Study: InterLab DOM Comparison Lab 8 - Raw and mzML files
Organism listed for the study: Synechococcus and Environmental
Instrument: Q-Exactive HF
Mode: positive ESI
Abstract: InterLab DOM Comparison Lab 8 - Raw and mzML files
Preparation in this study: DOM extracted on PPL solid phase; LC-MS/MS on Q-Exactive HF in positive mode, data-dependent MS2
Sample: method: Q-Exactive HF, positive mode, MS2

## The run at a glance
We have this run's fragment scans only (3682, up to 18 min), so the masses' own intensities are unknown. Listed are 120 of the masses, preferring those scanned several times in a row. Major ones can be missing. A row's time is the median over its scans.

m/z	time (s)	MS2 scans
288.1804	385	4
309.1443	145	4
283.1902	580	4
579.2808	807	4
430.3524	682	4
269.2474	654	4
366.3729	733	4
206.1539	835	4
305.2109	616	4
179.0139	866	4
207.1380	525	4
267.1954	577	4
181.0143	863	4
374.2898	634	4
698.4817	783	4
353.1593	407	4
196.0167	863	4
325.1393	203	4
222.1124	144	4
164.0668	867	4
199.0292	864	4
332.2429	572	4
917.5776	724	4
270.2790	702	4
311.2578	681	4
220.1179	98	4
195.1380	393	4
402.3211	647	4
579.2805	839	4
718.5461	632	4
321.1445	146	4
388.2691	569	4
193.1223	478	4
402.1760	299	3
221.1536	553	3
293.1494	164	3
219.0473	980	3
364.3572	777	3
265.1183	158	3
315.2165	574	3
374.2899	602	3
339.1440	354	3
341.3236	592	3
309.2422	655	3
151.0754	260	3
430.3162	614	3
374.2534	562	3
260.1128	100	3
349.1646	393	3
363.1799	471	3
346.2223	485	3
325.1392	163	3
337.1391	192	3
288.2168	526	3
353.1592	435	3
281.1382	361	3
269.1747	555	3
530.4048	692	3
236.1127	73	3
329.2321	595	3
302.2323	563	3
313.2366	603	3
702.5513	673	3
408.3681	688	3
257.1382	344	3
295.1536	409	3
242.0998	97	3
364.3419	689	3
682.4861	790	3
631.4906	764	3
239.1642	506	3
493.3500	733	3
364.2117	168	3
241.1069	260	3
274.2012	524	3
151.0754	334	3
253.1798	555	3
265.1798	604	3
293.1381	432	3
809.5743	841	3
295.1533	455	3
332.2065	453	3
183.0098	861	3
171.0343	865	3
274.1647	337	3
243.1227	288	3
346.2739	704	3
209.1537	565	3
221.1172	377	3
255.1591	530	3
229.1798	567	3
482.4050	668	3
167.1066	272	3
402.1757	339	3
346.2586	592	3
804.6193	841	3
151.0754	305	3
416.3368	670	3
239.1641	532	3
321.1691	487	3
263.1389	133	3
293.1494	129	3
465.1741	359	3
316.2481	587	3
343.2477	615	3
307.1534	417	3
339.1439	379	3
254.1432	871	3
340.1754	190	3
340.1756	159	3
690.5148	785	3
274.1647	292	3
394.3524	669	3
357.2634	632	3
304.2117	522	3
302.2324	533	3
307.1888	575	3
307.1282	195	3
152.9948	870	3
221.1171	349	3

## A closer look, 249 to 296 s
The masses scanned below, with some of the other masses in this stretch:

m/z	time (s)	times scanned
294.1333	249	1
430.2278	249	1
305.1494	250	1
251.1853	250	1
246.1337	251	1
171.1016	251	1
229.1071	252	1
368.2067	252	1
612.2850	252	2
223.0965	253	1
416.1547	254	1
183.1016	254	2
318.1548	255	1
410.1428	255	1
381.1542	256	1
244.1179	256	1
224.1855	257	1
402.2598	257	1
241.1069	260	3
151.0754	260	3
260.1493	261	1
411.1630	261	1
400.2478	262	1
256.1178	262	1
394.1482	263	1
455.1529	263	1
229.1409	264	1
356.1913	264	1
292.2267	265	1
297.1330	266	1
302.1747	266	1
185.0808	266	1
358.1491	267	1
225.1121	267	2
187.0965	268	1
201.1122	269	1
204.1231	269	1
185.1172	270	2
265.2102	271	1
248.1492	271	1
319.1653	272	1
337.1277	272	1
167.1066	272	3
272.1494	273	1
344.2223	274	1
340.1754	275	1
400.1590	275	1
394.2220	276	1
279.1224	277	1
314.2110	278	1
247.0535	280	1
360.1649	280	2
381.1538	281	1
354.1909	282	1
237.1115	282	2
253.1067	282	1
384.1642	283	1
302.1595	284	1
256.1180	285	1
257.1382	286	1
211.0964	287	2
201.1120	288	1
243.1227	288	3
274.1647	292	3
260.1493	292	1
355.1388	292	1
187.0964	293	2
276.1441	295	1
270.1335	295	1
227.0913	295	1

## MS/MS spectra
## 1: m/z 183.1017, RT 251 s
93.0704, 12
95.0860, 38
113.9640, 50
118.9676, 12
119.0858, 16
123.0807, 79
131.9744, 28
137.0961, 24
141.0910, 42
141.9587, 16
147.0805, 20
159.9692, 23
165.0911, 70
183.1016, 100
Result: The ion is C10H15O3+. Estimated probability 1.00.
Assigned peaks:
- 93.0704: C7H9+ (loss of C3H6O3)
- 95.0860: C7H11+ (loss of C3H4O3)
- 119.0858: C9H11+ (loss of CH2O2 + H2O)
- 123.0807: C8H11O+ (loss of C2H4O2)
- 137.0961: C9H13O+ (loss of CH2O2)
- 141.0910: C8H13O2+ (loss of C2H2O)
- 147.0805: C10H11O+ (loss of 2 H2O)
- 165.0911: C10H13O2+ (loss of H2O)
- 183.1016: precursor

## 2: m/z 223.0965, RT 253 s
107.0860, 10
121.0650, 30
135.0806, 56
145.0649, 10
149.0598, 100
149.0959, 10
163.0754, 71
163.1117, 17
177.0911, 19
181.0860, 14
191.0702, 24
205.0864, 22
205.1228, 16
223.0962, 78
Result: The ion is C12H15O4+. Estimated probability 1.00.
Assigned peaks:
- 107.0860: C8H11+
- 121.0650: C8H9O+
- 135.0806: C9H11O+ (loss of C3H4O3)
- 145.0649: C10H9O+ (loss of C2H6O3)
- 149.0598: C9H9O2+ (loss of C3H6O2)
- 149.0959: C10H13O+ (loss of C2H2O3)
- 163.0754: C10H11O2+ (loss of C2H4O2)
- 177.0911: C11H13O2+ (loss of CH2O2)
- 181.0860: C10H13O3+ (loss of C2H2O)
- 191.0702: C11H11O3+ (loss of CH4O)
- 205.0864: C12H13O3+ (loss of H2O)
- 223.0962: precursor

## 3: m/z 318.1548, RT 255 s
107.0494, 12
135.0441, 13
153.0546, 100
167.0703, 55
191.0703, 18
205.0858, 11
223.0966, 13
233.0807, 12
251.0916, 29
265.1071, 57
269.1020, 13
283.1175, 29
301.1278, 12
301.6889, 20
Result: Ion C14H24NO7+, likely [M+NH4]+ of C14H20O7; structure open. Estimated probability 0.95.
Assigned peaks:
- 107.0494: C7H7O+
- 135.0441: C8H7O2+
- 153.0546: C8H9O3+
- 167.0703: C9H11O3+
- 191.0703: C11H11O3+
- 205.0858: C12H13O3+
- 223.0966: C12H15O4+
- 233.0807: C13H13O4+
- 251.0916: C13H15O5+
- 265.1071: C14H17O5+ (loss of 2 H2O + NH3)
- 269.1020: C13H17O6+
- 283.1175: C14H19O6+ (loss of H2O + NH3)

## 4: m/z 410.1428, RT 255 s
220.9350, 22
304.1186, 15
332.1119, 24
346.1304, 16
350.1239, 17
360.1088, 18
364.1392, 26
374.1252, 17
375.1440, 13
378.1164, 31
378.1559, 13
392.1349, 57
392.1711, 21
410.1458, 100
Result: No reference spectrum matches. No formula scored well. Mass differences fit CH4O to 378.1164, CH2O2 to 364.1392.

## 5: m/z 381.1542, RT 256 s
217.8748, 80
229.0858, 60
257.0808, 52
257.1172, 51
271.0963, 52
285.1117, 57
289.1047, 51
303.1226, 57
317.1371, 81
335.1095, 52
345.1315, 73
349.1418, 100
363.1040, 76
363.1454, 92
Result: The ion is C19H25O8+. Estimated probability 0.91.
Assigned peaks:
- 229.0858: C14H13O3+
- 257.1172: C16H17O3+
- 271.0963: C16H15O4+
- 303.1226: C17H19O5+ (loss of C2H6O3)
- 363.1454: C19H23O7+ (loss of H2O)

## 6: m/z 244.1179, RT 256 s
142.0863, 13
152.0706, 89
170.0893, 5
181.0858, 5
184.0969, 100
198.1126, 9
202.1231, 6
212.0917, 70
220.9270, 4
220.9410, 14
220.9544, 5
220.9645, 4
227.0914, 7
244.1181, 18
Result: Ion C11H18NO5+, likely [M+H]+ of C11H17NO5; structure open. Estimated probability 0.96. Likely class: Carboxylic acids and derivatives.
Assigned peaks:
- 142.0863: C7H12NO2+
- 152.0706: C8H10NO2+ (loss of C3H8O3)
- 181.0858: C10H13O3+ (loss of CH5NO2)
- 184.0969: C9H14NO3+ (loss of C2H4O2)
- 198.1126: C10H16NO3+ (loss of CH2O2)
- 212.0917: C10H14NO4+ (loss of CH4O)
- 227.0914: C11H15O5+ (loss of NH3)
- 244.1181: precursor

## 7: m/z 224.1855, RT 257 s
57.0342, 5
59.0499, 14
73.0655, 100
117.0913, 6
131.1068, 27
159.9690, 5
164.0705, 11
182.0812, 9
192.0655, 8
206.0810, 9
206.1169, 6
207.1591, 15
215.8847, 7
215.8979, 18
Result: Ion C10H26NO4+, likely [M+NH4]+ of C10H22O4; structure open. Estimated probability 0.96. Likely class: Organooxygen compounds.
Assigned peaks:
- 57.0342: C3H5O+
- 59.0499: C3H7O+
- 73.0655: C4H9O+
- 117.0913: C6H13O2+
- 131.1068: C7H15O2+
- 207.1591: C10H23O4+ (loss of NH3)

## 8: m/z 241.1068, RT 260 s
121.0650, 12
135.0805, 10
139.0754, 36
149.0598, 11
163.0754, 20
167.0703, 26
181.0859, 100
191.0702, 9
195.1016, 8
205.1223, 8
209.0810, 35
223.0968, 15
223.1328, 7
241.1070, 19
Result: The ion is C12H17O5+. Estimated probability 1.00.
Assigned peaks:
- 121.0650: C8H9O+
- 135.0805: C9H11O+
- 139.0754: C8H11O2+
- 149.0598: C9H9O2+ (loss of C3H8O3)
- 163.0754: C10H11O2+ (loss of C2H6O3)
- 167.0703: C9H11O3+ (loss of C3H6O2)
- 181.0859: C10H13O3+ (loss of C2H4O2)
- 191.0702: C11H11O3+
- 195.1016: C11H15O3+ (loss of CH2O2)
- 209.0810: C11H13O4+ (loss of CH4O)
- 223.0968: C12H15O4+ (loss of H2O)
- 241.1070: precursor

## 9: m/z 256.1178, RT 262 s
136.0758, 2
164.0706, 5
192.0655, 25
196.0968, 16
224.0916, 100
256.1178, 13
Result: The ion is C12H18NO5+. Estimated probability 1.00.
Assigned peaks:
- 164.0706: C9H10NO2+ (loss of C3H8O3)
- 192.0655: C10H10NO3+
- 196.0968: C10H14NO3+ (loss of C2H4O2)
- 224.0916: C11H14NO4+ (loss of CH4O)
- 256.1178: precursor

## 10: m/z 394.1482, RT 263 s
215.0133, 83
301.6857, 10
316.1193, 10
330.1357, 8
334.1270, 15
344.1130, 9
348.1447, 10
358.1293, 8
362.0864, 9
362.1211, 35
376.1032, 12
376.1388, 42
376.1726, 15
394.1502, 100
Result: Likely metal adduct ion. Estimated probability 0.59.

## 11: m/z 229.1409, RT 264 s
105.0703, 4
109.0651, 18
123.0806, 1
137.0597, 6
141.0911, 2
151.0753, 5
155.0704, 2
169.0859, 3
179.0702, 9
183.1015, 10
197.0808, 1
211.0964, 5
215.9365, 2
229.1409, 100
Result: The ion is C10H22NaO4+. Another ion of the same compound would help confirm this.

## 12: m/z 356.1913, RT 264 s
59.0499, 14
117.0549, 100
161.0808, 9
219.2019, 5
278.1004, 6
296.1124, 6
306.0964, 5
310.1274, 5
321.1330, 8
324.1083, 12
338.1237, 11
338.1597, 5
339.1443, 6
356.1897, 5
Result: [M+NH4]+ of C14H26O9; a weak lead is COC(=O)COCCOCCOCCOCCOCC(=O)OC or something close to it. Estimated probability 0.50.
Assigned peaks:
- 59.0499: C3H7O+
- 117.0549: C5H9O3+
- 161.0808: C7H13O4+
- 356.1897: precursor
Ranked candidates for C14H26O9 [M+NH4]+:
- COC(=O)COCCOCCOCCOCCOCC(=O)OC: 22%
- O=C(O)CCOCCOCCOCCOCCOCCC(=O)O: 9%
- not listed: 69%

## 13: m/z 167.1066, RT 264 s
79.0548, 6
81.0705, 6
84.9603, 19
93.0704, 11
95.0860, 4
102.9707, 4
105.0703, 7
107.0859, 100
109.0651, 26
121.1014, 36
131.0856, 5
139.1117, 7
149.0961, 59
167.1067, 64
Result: The ion is C10H15O2+. Estimated probability 1.00.
Assigned peaks:
- 79.0548: C6H7+ (loss of C4H8O2)
- 81.0705: C6H9+ (loss of C4H6O2)
- 93.0704: C7H9+ (loss of C3H6O2)
- 105.0703: C8H9+ (loss of C2H6O2)
- 107.0859: C8H11+ (loss of C2H4O2)
- 109.0651: C7H9O+ (loss of C3H6O)
- 121.1014: C9H13+ (loss of CH2O2)
- 131.0856: C10H11+ (loss of 2 H2O)
- 139.1117: C9H15O+ (loss of CO)
- 149.0961: C10H13O+ (loss of H2O)
- 167.1067: precursor

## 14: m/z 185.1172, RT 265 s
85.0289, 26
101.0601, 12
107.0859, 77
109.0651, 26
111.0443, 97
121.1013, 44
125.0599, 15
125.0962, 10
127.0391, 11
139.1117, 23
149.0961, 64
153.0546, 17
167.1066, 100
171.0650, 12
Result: Ion C10H17O3+, likely [M+H]+ of C10H16O3; structure open. Estimated probability 0.92.
Assigned peaks:
- 85.0289: C4H5O2+
- 101.0601: C5H9O2+ (loss of C5H8O)
- 107.0859: C8H11+ (loss of C2H6O3)
- 109.0651: C7H9O+ (loss of C3H8O2)
- 111.0443: C6H7O2+ (loss of C4H10O)
- 121.1013: C9H13+ (loss of CH2O2 + H2O)
- 125.0599: C7H9O2+ (loss of C3H8O)
- 125.0962: C8H13O+ (loss of C2H4O2)
- 127.0391: C6H7O3+ (loss of C4H10)
- 139.1117: C9H15O+ (loss of CH2O2)
- 149.0961: C10H13O+ (loss of 2 H2O)
- 167.1066: C10H15O2+ (loss of H2O)

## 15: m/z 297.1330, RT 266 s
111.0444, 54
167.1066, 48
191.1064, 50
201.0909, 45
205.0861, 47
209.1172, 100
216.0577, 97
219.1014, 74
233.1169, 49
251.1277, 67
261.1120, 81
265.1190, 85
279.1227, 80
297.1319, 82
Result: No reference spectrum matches. No formula scored well. Mass differences fit H2O to 279.1227, 2 H2O to 261.1120, CH2O2 to 251.1277, CH2O2 + H2O to 233.1169. Small ions: 111.0444 C6H7O2+.

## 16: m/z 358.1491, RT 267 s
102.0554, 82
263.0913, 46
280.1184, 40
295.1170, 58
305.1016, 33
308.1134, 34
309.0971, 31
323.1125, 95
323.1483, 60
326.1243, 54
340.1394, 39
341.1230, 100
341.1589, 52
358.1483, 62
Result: The ion is C16H24NO8+. Estimated probability 1.00.
Assigned peaks:
- 263.0913: C14H15O5+
- 280.1184: C14H18NO5+ (loss of C2H6O3)
- 305.1016: C16H17O6+ (loss of 2 H2O + NH3)
- 308.1134: C15H18NO6+
- 309.0971: C15H17O7+
- 323.1125: C16H19O7+ (loss of H2O + NH3)
- 326.1243: C15H20NO7+ (loss of CH4O)
- 340.1394: C16H22NO7+ (loss of H2O)
- 341.1230: C16H21O8+ (loss of NH3)
- 358.1483: precursor

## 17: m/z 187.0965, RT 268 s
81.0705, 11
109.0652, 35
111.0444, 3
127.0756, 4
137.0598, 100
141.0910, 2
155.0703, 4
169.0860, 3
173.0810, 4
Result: The ion is C9H15O4+. Estimated probability 1.00.
Assigned peaks:
- 81.0705: C6H9+
- 109.0652: C7H9O+ (loss of C2H6O3)
- 127.0756: C7H11O2+ (loss of C2H4O2)
- 137.0598: C8H9O2+
- 155.0703: C8H11O3+ (loss of CH4O)

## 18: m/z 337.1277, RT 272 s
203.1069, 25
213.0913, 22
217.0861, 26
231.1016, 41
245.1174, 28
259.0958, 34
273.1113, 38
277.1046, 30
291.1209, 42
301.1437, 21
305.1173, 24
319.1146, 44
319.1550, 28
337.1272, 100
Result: The ion is C17H21O7+. Estimated probability 0.99.
Assigned peaks:
- 203.1069: C13H15O2+
- 213.0913: C14H13O2+
- 217.0861: C13H13O3+
- 231.1016: C14H15O3+
- 245.1174: C15H17O3+ (loss of C2H4O4)
- 337.1272: precursor

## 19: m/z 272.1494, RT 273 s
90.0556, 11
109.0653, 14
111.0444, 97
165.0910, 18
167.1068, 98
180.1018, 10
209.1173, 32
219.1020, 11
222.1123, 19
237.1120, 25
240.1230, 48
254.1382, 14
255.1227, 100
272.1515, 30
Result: The ion is C13H22NO5+. Estimated probability 1.00.
Assigned peaks:
- 109.0653: C7H9O+
- 111.0444: C6H7O2+
- 165.0910: C10H13O2+
- 167.1068: C10H15O2+
- 180.1018: C10H14NO2+ (loss of C3H8O3)
- 209.1173: C12H17O3+ (loss of CH5NO2)
- 219.1020: C13H15O3+ (loss of 2 H2O + NH3)
- 222.1123: C12H16NO3+
- 237.1120: C13H17O4+ (loss of H2O + NH3)
- 240.1230: C12H18NO4+ (loss of CH4O)
- 254.1382: C13H20NO4+ (loss of H2O)
- 255.1227: C13H19O5+ (loss of NH3)
- 272.1515: precursor

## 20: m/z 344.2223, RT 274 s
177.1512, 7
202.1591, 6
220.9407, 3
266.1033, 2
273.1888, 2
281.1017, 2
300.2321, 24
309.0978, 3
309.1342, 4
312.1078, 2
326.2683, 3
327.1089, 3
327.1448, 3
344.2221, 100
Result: The ion is C21H30NO3+. Estimated probability 0.94.
Assigned peaks:
- 177.1512: C12H19N+•
- 202.1591: C14H20N+
- 300.2321: C20H30NO+ (loss of CO2)
- 344.2221: precursor

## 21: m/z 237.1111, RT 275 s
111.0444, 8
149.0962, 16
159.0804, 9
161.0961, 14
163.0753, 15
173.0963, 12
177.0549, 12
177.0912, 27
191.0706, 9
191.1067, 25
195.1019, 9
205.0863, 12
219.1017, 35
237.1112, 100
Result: The ion is C13H17O4+. Estimated probability 0.99.
Assigned peaks:
- 111.0444: C6H7O2+
- 149.0962: C10H13O+ (loss of C3H4O3)
- 159.0804: C11H11O+ (loss of C2H6O3)
- 161.0961: C11H13O+ (loss of C2H4O3)
- 163.0753: C10H11O2+ (loss of C3H6O2)
- 173.0963: C12H13O+ (loss of CH2O2 + H2O)
- 177.0549: C10H9O3+ (loss of C3H8O)
- 177.0912: C11H13O2+ (loss of C2H4O2)
- 191.0706: C11H11O3+ (loss of C2H6O)
- 191.1067: C12H15O2+ (loss of CH2O2)
- 195.1019: C11H15O3+ (loss of C2H2O)
- 205.0863: C12H13O3+ (loss of CH4O)
- 219.1017: C13H15O3+ (loss of H2O)
- 237.1112: precursor

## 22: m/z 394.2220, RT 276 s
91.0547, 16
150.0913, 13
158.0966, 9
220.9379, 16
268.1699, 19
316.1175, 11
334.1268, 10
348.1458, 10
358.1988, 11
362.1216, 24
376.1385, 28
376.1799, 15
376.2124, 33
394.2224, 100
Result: Ion formula probably C21H32NO6+. The call may need more than this one scan.

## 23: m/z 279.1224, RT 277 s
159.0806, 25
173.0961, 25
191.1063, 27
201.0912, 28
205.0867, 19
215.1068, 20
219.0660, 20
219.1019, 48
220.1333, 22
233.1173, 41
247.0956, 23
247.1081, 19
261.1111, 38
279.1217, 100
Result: The ion is C15H19O5+. Estimated probability 1.00.
Assigned peaks:
- 159.0806: C11H11O+
- 173.0961: C12H13O+
- 191.1063: C12H15O2+ (loss of C3H4O3)
- 201.0912: C13H13O2+ (loss of C2H6O3)
- 205.0867: C12H13O3+ (loss of C3H6O2)
- 215.1068: C14H15O2+ (loss of CH2O2 + H2O)
- 219.0660: C12H11O4+ (loss of C3H8O)
- 219.1019: C13H15O3+ (loss of C2H4O2)
- 233.1173: C14H17O3+ (loss of CH2O2)
- 279.1217: precursor

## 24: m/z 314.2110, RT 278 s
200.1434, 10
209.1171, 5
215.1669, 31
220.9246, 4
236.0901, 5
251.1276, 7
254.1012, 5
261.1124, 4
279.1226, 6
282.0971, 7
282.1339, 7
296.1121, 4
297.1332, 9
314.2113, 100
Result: Ion formula probably C20H28NO2+.

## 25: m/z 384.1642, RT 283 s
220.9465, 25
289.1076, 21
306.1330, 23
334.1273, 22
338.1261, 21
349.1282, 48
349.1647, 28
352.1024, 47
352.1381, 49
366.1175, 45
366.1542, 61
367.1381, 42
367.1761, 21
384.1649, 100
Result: The ion is C18H26NO8+.

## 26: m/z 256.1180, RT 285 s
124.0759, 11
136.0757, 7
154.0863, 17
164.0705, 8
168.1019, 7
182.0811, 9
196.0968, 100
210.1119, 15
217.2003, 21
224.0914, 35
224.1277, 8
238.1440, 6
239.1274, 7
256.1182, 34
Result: Ion C12H18NO5+, likely [M+H]+ of C12H17NO5; structure open. Estimated probability 0.82.
Assigned peaks:
- 124.0759: C7H10NO+
- 136.0757: C8H10NO+
- 154.0863: C8H12NO2+
- 164.0705: C9H10NO2+ (loss of C3H8O3)
- 168.1019: C9H14NO2+ (loss of C3H4O3)
- 182.0811: C9H12NO3+ (loss of C3H6O2)
- 196.0968: C10H14NO3+ (loss of C2H4O2)
- 210.1119: C11H16NO3+ (loss of CH2O2)
- 224.0914: C11H14NO4+ (loss of CH4O)
- 256.1182: precursor

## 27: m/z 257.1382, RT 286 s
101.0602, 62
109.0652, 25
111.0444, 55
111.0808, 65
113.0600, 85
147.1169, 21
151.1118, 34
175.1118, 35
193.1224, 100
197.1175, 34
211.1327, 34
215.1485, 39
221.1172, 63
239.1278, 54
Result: The ion is C13H21O5+. Estimated probability 0.99.
Assigned peaks:
- 101.0602: C5H9O2+
- 109.0652: C7H9O+
- 111.0444: C6H7O2+
- 111.0808: C7H11O+
- 113.0600: C6H9O2+
- 147.1169: C11H15+
- 151.1118: C10H15O+
- 175.1118: C12H15O+
- 193.1224: C12H17O2+ (loss of CH2O2 + H2O)
- 197.1175: C11H17O3+ (loss of C2H4O2)
- 211.1327: C12H19O3+ (loss of CH2O2)
- 221.1172: C13H17O3+ (loss of 2 H2O)
- 239.1278: C13H19O4+ (loss of H2O)

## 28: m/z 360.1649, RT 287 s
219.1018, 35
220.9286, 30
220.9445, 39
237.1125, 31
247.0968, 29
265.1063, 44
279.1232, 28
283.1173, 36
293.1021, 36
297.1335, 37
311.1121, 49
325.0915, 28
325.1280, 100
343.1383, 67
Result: The ion is C16H26NO8+. Estimated probability 1.00.
Assigned peaks:
- 219.1018: C13H15O3+
- 237.1125: C13H17O4+
- 247.0968: C14H15O4+
- 279.1232: C15H19O5+
- 283.1173: C14H19O6+ (loss of C2H7NO2)
- 293.1021: C15H17O6+
- 297.1335: C15H21O6+ (loss of CH5NO2)
- 325.1280: C16H21O7+ (loss of H2O + NH3)

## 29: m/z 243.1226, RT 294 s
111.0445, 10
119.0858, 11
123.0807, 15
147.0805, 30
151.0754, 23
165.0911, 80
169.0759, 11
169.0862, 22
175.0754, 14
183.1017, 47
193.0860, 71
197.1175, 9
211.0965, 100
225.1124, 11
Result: Ion C12H19O5+, likely [M+H]+ of C12H18O5; structure open. Estimated probability 0.96.
Assigned peaks:
- 111.0445: C6H7O2+
- 119.0858: C9H11+
- 123.0807: C8H11O+
- 147.0805: C10H11O+
- 151.0754: C9H11O2+ (loss of C3H8O3)
- 165.0911: C10H13O2+ (loss of C2H6O3)
- 169.0862: C9H13O3+ (loss of C3H6O2)
- 175.0754: C11H11O2+
- 183.1017: C10H15O3+ (loss of C2H4O2)
- 193.0860: C11H13O3+
- 197.1175: C11H17O3+ (loss of CH2O2)
- 211.0965: C11H15O4+ (loss of CH4O)
- 225.1124: C12H17O4+ (loss of H2O)

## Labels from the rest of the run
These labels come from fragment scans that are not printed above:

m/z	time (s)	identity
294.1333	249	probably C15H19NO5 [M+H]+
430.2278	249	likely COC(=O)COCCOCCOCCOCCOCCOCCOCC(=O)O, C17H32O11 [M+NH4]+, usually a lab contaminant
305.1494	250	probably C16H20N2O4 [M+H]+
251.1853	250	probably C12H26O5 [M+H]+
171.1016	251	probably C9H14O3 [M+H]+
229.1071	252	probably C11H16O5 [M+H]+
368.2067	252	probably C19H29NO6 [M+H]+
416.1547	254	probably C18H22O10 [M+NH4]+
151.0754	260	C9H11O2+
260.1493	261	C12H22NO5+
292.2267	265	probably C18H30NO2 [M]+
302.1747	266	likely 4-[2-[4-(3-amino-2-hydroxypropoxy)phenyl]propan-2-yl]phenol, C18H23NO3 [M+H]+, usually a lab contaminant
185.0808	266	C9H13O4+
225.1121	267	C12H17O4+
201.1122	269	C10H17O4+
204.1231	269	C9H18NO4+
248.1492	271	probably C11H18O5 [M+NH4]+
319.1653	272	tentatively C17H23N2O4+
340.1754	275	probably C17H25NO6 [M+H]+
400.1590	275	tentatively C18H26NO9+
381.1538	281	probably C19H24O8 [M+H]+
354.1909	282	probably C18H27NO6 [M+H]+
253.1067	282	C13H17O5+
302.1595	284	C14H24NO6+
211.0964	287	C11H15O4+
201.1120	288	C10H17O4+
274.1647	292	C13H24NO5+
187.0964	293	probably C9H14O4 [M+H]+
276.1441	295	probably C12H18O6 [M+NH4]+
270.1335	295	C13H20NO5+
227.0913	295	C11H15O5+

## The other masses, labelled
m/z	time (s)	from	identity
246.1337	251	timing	probably [M+NH4]+ of the molecule that gives 229.1071 (C11H16O5)
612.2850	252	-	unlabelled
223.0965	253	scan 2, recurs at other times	C12H15O4+ (perhaps background, or a peak's tail)
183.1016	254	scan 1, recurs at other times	C10H15O3+ (perhaps background, or a peak's tail)
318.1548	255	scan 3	probably C14H20O7 [M+NH4]+
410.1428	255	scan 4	unlabelled
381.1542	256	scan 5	C19H25O8+
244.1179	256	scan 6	probably C11H17NO5 [M+H]+
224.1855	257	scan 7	probably C10H22O4 [M+NH4]+
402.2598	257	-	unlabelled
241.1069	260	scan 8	C12H17O5+
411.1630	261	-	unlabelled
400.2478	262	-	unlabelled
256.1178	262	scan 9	C12H18NO5+
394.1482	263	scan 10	probably a metal adduct ion
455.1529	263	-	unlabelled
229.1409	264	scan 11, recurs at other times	probably C10H22NaO4+ (perhaps background, or a peak's tail)
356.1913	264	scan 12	tentatively COC(=O)COCCOCCOCCOCCOCC(=O)OC or an isomer, C14H26O9 [M+NH4]+, usually a lab contaminant
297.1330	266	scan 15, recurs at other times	unlabelled (perhaps background, or a peak's tail)
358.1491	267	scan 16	C16H24NO8+
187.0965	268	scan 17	C9H15O4+
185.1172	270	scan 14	probably C10H16O3 [M+H]+
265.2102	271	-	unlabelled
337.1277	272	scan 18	C17H21O7+
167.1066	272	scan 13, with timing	probably [M+H-H2O]+ of the molecule that gives 185.1172 (C10H16O3)
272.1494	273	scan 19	C13H22NO5+
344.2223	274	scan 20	C21H30NO3+
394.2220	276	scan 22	tentatively C21H32NO6+
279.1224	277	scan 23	C15H19O5+
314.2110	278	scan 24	tentatively C20H28NO2+
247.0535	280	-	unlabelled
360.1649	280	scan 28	C16H26NO8+
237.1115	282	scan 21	C13H17O4+
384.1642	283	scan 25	probably C18H26NO8+
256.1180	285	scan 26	probably C12H17NO5 [M+H]+
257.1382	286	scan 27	C13H21O5+
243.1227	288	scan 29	probably C12H18O5 [M+H]+
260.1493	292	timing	probably [M+NH4]+ of the molecule that gives 243.1227 (C12H18O5)
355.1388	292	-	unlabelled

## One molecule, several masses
- At 252 s, 2 masses probably come from one molecule, C11H16O5: 229.1071 [M+H]+ and 246.1337 [M+NH4]+.
- At 270 s, 2 masses probably come from one molecule, C10H16O3: 185.1172 [M+H]+ and 167.1066 [M+H-H2O]+.
- At 288 s, 2 masses probably come from one molecule, C12H18O5: 243.1227 [M+H]+ and 260.1493 [M+NH4]+.